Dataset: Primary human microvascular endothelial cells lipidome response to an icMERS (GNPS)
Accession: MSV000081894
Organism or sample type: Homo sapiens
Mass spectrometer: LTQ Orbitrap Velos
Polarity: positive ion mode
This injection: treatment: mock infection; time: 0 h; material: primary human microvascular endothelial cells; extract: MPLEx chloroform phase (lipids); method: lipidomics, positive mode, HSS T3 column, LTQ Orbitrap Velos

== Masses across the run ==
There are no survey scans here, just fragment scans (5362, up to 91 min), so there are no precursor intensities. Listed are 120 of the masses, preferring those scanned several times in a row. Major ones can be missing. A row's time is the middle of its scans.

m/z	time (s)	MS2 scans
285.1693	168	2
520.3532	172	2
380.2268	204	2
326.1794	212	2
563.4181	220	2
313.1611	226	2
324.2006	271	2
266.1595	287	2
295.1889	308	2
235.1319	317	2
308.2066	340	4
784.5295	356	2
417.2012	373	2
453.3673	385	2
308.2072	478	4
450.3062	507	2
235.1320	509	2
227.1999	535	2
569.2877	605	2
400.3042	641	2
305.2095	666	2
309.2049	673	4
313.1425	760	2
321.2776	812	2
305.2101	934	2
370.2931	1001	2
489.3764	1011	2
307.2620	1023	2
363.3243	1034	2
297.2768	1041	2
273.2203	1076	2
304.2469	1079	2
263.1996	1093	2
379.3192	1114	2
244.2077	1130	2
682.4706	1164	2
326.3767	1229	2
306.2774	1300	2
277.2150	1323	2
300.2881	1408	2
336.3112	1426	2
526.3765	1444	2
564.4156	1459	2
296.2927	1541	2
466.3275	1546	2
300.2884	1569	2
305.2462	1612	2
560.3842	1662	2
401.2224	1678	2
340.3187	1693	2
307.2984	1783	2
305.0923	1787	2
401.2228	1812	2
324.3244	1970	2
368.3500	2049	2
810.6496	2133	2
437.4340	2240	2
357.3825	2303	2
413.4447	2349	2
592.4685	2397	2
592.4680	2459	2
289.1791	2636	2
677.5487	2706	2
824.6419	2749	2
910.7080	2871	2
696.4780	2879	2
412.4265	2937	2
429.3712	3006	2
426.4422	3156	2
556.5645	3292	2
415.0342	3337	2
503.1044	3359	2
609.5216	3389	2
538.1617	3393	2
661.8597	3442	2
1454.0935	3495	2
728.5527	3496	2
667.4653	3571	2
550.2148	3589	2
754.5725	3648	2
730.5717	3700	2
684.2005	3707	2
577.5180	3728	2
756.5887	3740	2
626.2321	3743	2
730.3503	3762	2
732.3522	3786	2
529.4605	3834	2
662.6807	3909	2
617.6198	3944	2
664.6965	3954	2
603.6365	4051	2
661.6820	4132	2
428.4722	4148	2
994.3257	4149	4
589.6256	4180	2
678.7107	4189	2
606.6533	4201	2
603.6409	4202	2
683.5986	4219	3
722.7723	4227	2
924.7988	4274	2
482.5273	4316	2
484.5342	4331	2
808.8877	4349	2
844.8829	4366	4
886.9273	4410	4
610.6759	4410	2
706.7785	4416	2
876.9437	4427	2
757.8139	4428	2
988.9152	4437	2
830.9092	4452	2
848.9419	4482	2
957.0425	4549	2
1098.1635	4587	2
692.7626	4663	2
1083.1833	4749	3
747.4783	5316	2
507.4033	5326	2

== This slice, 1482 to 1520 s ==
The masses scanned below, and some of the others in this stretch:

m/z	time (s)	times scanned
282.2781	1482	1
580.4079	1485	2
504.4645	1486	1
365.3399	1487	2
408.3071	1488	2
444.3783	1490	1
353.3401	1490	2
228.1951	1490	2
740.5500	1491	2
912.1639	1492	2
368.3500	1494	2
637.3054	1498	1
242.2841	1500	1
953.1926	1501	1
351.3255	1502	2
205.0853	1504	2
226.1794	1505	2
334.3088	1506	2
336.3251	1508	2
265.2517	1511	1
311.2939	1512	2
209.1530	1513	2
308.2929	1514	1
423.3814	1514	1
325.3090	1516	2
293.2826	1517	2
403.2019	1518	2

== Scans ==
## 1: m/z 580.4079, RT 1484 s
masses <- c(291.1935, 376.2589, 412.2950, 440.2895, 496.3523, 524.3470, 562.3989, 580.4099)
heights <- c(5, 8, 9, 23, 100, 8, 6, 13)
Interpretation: Tentative composition C35H54N3O4+. Confidence 0.61.

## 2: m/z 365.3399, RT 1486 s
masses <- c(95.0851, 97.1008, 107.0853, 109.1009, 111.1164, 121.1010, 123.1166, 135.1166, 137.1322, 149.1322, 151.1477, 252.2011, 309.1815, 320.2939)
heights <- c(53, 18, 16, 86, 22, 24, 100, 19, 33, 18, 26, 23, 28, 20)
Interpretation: Fragment formulas: 123.1166 C9H15+, 109.1009 C8H13+. Likely formula C24H44O2 ([M+H]+, ion C24H45O2+). Confidence 0.79.

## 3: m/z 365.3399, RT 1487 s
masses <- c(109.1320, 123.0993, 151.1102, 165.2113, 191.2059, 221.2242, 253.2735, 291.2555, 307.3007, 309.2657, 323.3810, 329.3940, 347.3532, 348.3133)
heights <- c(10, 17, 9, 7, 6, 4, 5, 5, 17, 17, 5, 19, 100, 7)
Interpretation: Composition C24H45O2+; not identified further. A better scan would help confirm this. Some main peaks are unassigned, so the spectrum may be mixed.

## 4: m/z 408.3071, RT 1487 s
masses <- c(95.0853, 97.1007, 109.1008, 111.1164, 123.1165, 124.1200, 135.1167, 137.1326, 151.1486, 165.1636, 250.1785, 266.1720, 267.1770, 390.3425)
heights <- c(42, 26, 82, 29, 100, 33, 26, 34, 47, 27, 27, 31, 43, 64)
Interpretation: By mass alone: 151.1486 C11H19+, 137.1326 C10H17+, 123.1165 C9H15+, 109.1008 C8H13+, 95.0853 C7H11+. No formula scored well. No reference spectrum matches.

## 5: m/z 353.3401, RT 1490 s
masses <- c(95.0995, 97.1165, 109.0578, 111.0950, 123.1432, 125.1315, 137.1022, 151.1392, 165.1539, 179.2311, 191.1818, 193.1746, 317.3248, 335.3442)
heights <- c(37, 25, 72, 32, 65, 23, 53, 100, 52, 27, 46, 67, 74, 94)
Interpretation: Composition C23H45O2+; not identified further. A better scan would help confirm this. Some main peaks are unassigned, so the spectrum may be mixed.

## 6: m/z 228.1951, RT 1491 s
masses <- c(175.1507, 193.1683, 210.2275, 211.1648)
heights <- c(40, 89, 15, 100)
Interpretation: Composition C13H26NO2+; not identified further. A better scan would help confirm this. Some main peaks are unassigned, so the spectrum may be mixed.

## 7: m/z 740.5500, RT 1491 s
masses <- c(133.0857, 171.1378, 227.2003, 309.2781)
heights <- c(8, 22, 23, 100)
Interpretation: Tentative composition C38H78NO12+. The call may need more than this one scan. Confidence 0.56.
Structure candidates for C38H74O12 [M+NH4]+, most likely first: CCCCCCCCCCCC(=O)OCCOCCOCCOCCOCCOCCOCCOCCOCCOC(=O)CCCCCCC 39%; not listed 61%

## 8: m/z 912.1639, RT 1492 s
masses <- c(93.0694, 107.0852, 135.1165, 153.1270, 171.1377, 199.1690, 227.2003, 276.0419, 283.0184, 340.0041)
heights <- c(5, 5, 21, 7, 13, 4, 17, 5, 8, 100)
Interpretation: [M+H]+ of C27H44N7O20P3S; a weak lead is 3-Hydroxy-3-methylglutaryl-CoA, CC(O)(CC(=O)O)CC(=O)SCCNC(=O)CCNC(=O)C(O)C(C)(C)COP(=O)(O)OP(=O)(O)OCC1OC(n2cnc3c(N)ncnc32)C(O)C1OP(=O)(O)O or something close to it. A better scan would help confirm this. Confidence 0.58.
Structure candidates for C27H44N7O20P3S [M+H]+, most likely first: 3-Hydroxy-3-methylglutaryl-CoA, CC(O)(CC(=O)O)CC(=O)SCCNC(=O)CCNC(=O)C(O)C(C)(C)COP(=O)(O)OP(=O)(O)OCC1OC(n2cnc3c(N)ncnc32)C(O)C1OP(=O)(O)O 33%; not listed 67%

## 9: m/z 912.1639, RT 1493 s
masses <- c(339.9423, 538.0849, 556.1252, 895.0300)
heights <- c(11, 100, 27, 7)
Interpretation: [M+H]+ of C27H44N7O20P3S; a weak lead is 3-Hydroxy-3-methylglutaryl-CoA, CC(O)(CC(=O)O)CC(=O)SCCNC(=O)CCNC(=O)C(O)C(C)(C)COP(=O)(O)OP(=O)(O)OCC1OC(n2cnc3c(N)ncnc32)C(O)C1OP(=O)(O)O or something close to it. A better scan would help confirm this. Confidence 0.55.
Structure candidates for C27H44N7O20P3S [M+H]+, most likely first: 3-Hydroxy-3-methylglutaryl-CoA, CC(O)(CC(=O)O)CC(=O)SCCNC(=O)CCNC(=O)C(O)C(C)(C)COP(=O)(O)OP(=O)(O)OCC1OC(n2cnc3c(N)ncnc32)C(O)C1OP(=O)(O)O 24%; 3-Hydroxyadipyl-CoA, CC(C)(COP(=O)(O)OP(=O)(O)OCC1OC(n2cnc3c(N)ncnc32)C(O)C1OP(=O)(O)O)C(O)C(=O)NCCC(=O)NCCSC(=O)CC(O)CCC(=O)O 5%; not listed 71%

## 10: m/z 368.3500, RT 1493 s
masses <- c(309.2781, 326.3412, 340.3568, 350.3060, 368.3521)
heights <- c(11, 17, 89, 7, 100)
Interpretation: Precursor loses CO to 340.3568, C2H2O to 326.3412, C3H9N to 309.2781. Tentative composition C23H46NO2+. Confidence 0.81.

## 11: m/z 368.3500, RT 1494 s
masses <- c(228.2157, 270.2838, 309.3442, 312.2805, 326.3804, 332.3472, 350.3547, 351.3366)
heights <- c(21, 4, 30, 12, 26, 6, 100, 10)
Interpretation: Tentative composition C23H46NO2+. A better scan would help confirm this. Some main peaks are unassigned, so the spectrum may be mixed.

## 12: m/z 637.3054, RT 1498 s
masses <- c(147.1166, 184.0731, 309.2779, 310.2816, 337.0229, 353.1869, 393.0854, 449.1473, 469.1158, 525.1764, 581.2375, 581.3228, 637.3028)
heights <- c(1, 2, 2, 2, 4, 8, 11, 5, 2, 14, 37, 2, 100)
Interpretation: Tentative composition C33H51O8P2+. A better scan would help confirm this. Confidence 0.71.

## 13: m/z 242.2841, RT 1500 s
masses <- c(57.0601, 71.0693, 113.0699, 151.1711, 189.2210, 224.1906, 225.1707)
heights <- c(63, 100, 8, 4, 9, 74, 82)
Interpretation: Tentative composition C16H36N+. A better scan would help confirm this. Some main peaks are unassigned, so the spectrum may be mixed.

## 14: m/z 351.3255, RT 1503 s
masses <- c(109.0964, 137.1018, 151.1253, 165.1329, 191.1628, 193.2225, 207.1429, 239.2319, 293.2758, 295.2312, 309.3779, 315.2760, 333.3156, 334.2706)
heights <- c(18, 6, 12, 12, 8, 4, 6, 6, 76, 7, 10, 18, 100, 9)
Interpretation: Precursor loses H2O to 333.3156. Tentative composition C23H43O2+. Some main peaks are unassigned, so the spectrum may be mixed.

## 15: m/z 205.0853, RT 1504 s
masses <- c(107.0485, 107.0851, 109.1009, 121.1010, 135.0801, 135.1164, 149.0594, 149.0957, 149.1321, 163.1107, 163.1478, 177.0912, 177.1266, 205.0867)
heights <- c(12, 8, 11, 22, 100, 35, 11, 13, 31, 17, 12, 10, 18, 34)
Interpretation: Peaks explained: 149.0957 C10H13O+, 135.0801 C9H11O+, 121.1010 C9H13+. Tentative composition C12H13O3+. Confidence 0.71.

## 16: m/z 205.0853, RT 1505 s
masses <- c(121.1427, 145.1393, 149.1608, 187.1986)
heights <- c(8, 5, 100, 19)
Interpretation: Tentative composition C12H13O3+. A better scan would help confirm this. Some main peaks are unassigned, so the spectrum may be mixed.

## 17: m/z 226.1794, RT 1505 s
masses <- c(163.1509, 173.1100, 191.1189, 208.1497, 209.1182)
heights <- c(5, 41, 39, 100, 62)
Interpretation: Composition C13H24NO2+; not identified further. A better scan would help confirm this. Some main peaks are unassigned, so the spectrum may be mixed.

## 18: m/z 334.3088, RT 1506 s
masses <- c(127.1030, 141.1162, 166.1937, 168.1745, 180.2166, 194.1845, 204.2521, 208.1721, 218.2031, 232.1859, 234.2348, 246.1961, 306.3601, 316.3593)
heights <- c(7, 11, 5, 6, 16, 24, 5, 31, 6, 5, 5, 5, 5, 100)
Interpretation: Composition C22H40NO+; not identified further. A better scan would help confirm this. Some main peaks are unassigned, so the spectrum may be mixed.

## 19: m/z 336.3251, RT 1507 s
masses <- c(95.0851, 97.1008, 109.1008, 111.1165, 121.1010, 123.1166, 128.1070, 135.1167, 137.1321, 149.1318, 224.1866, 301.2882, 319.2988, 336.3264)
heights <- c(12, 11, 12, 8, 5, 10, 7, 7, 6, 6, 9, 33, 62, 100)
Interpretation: Precursor loses NH3 to 319.2988, H2O + NH3 to 301.2882. Composition C22H42NO+; not identified further. Confidence 0.99.

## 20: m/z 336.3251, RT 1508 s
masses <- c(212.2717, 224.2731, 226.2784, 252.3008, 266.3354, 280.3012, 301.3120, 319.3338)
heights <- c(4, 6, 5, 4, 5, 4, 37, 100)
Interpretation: Composition C22H42NO+; not identified further. A better scan would help confirm this. Some main peaks are unassigned, so the spectrum may be mixed.

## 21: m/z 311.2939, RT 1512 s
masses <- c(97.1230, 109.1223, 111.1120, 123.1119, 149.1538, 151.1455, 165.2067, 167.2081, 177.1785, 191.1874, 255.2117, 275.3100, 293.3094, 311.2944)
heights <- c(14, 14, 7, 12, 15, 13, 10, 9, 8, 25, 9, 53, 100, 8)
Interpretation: Tentative composition C20H39O2+. Some main peaks are unassigned, so the spectrum may be mixed.

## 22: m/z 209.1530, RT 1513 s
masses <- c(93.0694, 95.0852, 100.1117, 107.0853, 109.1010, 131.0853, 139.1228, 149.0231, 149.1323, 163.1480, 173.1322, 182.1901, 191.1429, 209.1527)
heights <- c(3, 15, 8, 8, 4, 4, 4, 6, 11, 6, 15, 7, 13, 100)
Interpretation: Precursor loses H2O to 191.1429, 2 H2O to 173.1322, CH2O2 to 163.1480, C2H4O2 to 149.1323. Assigned ions: 191.1429 C13H19O+, 173.1322 C13H17+, 163.1480 C12H19+, 149.1323 C11H17+, 107.0853 C8H11+, 95.0852 C7H11+. Likely formula C13H20O2 ([M+H]+, ion C13H21O2+). Confidence 0.75.

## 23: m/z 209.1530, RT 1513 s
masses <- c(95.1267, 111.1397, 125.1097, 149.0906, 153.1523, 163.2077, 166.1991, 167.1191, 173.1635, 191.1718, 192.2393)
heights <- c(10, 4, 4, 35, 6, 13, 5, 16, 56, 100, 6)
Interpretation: Composition C13H21O2+; not identified further. A better scan would help confirm this. Some main peaks are unassigned, so the spectrum may be mixed.

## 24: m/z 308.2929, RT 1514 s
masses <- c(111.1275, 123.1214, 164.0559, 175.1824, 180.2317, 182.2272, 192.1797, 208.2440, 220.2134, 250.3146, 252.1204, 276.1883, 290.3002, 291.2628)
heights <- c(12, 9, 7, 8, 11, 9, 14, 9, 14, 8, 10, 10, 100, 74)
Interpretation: Composition C20H38NO+; not identified further. A better scan would help confirm this. Some main peaks are unassigned, so the spectrum may be mixed.

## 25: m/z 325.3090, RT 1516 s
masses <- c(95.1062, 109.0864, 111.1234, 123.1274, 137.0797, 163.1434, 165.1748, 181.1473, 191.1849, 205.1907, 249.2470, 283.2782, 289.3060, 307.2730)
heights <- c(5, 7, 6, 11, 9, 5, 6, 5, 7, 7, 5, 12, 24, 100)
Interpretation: Composition C21H41O2+; not identified further. A better scan would help confirm this. Some main peaks are unassigned, so the spectrum may be mixed.

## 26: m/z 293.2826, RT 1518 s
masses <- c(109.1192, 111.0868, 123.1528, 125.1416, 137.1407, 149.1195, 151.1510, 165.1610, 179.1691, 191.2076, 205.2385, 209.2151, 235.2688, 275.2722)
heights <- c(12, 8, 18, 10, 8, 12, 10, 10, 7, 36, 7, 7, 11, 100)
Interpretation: Precursor loses H2O to 275.2722. Tentative composition C20H37O+. Confidence 0.82.
Structure candidates for C20H36O [M+H]+, most likely first: CC(=CCO)CCC1C(C)CCC2C(C)(C)CCCC12C 10%; CC1CCCC2(C)CCC3C(C)CC(O)C(CC12)C3(C)C 3%; not listed 87%

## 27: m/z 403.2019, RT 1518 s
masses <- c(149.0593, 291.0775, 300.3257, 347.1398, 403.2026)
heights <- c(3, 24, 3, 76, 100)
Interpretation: Precursor loses C4H8 to 347.1398. Tentative composition C23H32O4P+. Confidence 0.67.
Structure candidates for C23H31O4P [M+H]+, most likely first: Cc1cc2c(c(C(C)(C)C)c1)OP(=O)(O)Oc1c(cc(C)cc1C(C)(C)C)C2 46%; not listed 54%

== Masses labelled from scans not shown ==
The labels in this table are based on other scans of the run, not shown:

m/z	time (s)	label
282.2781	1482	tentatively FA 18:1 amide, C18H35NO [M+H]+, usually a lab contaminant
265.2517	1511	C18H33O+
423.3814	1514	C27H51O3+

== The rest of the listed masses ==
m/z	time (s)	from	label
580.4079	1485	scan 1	tentatively C35H54N3O4+
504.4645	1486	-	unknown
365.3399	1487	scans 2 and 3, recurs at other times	probably C24H44O2 [M+H]+ (perhaps background, or a peak's tail)
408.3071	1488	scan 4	unknown
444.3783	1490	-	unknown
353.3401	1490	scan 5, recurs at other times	probably C23H45O2+ (the spectrum may be mixed) (perhaps background, or a peak's tail)
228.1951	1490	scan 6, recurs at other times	probably C13H26NO2+ (the spectrum may be mixed) (perhaps background, or a peak's tail)
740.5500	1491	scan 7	tentatively C38H78NO12+
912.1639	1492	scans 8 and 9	tentatively 3-Hydroxy-3-methylglutaryl-CoA or an isomer, C27H44N7O20P3S [M+H]+
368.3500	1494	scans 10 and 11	tentatively C23H46NO2+
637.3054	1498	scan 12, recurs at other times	tentatively C33H51O8P2+ (perhaps background, or a peak's tail)
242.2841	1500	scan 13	tentatively C16H36N+ (the spectrum may be mixed)
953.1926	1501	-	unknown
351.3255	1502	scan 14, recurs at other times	tentatively C23H43O2+ (the spectrum may be mixed) (perhaps background, or a peak's tail)
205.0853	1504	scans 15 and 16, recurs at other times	tentatively C12H13O3+ (perhaps background, or a peak's tail)
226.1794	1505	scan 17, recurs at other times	probably C13H24NO2+ (the spectrum may be mixed) (perhaps background, or a peak's tail)
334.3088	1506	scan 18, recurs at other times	probably C22H40NO+ (the spectrum may be mixed) (perhaps background, or a peak's tail)
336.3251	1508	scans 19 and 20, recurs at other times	C22H42NO+ (perhaps background, or a peak's tail)
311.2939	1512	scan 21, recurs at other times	tentatively C20H39O2+ (the spectrum may be mixed) (perhaps background, or a peak's tail)
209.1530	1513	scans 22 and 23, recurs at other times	probably C13H20O2 [M+H]+ (perhaps background, or a peak's tail)
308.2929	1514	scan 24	probably C20H38NO+ (the spectrum may be mixed)
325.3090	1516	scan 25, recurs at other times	probably C21H41O2+ (the spectrum may be mixed) (perhaps background, or a peak's tail)
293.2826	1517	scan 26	tentatively C20H37O+
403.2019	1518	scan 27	tentatively C23H32O4P+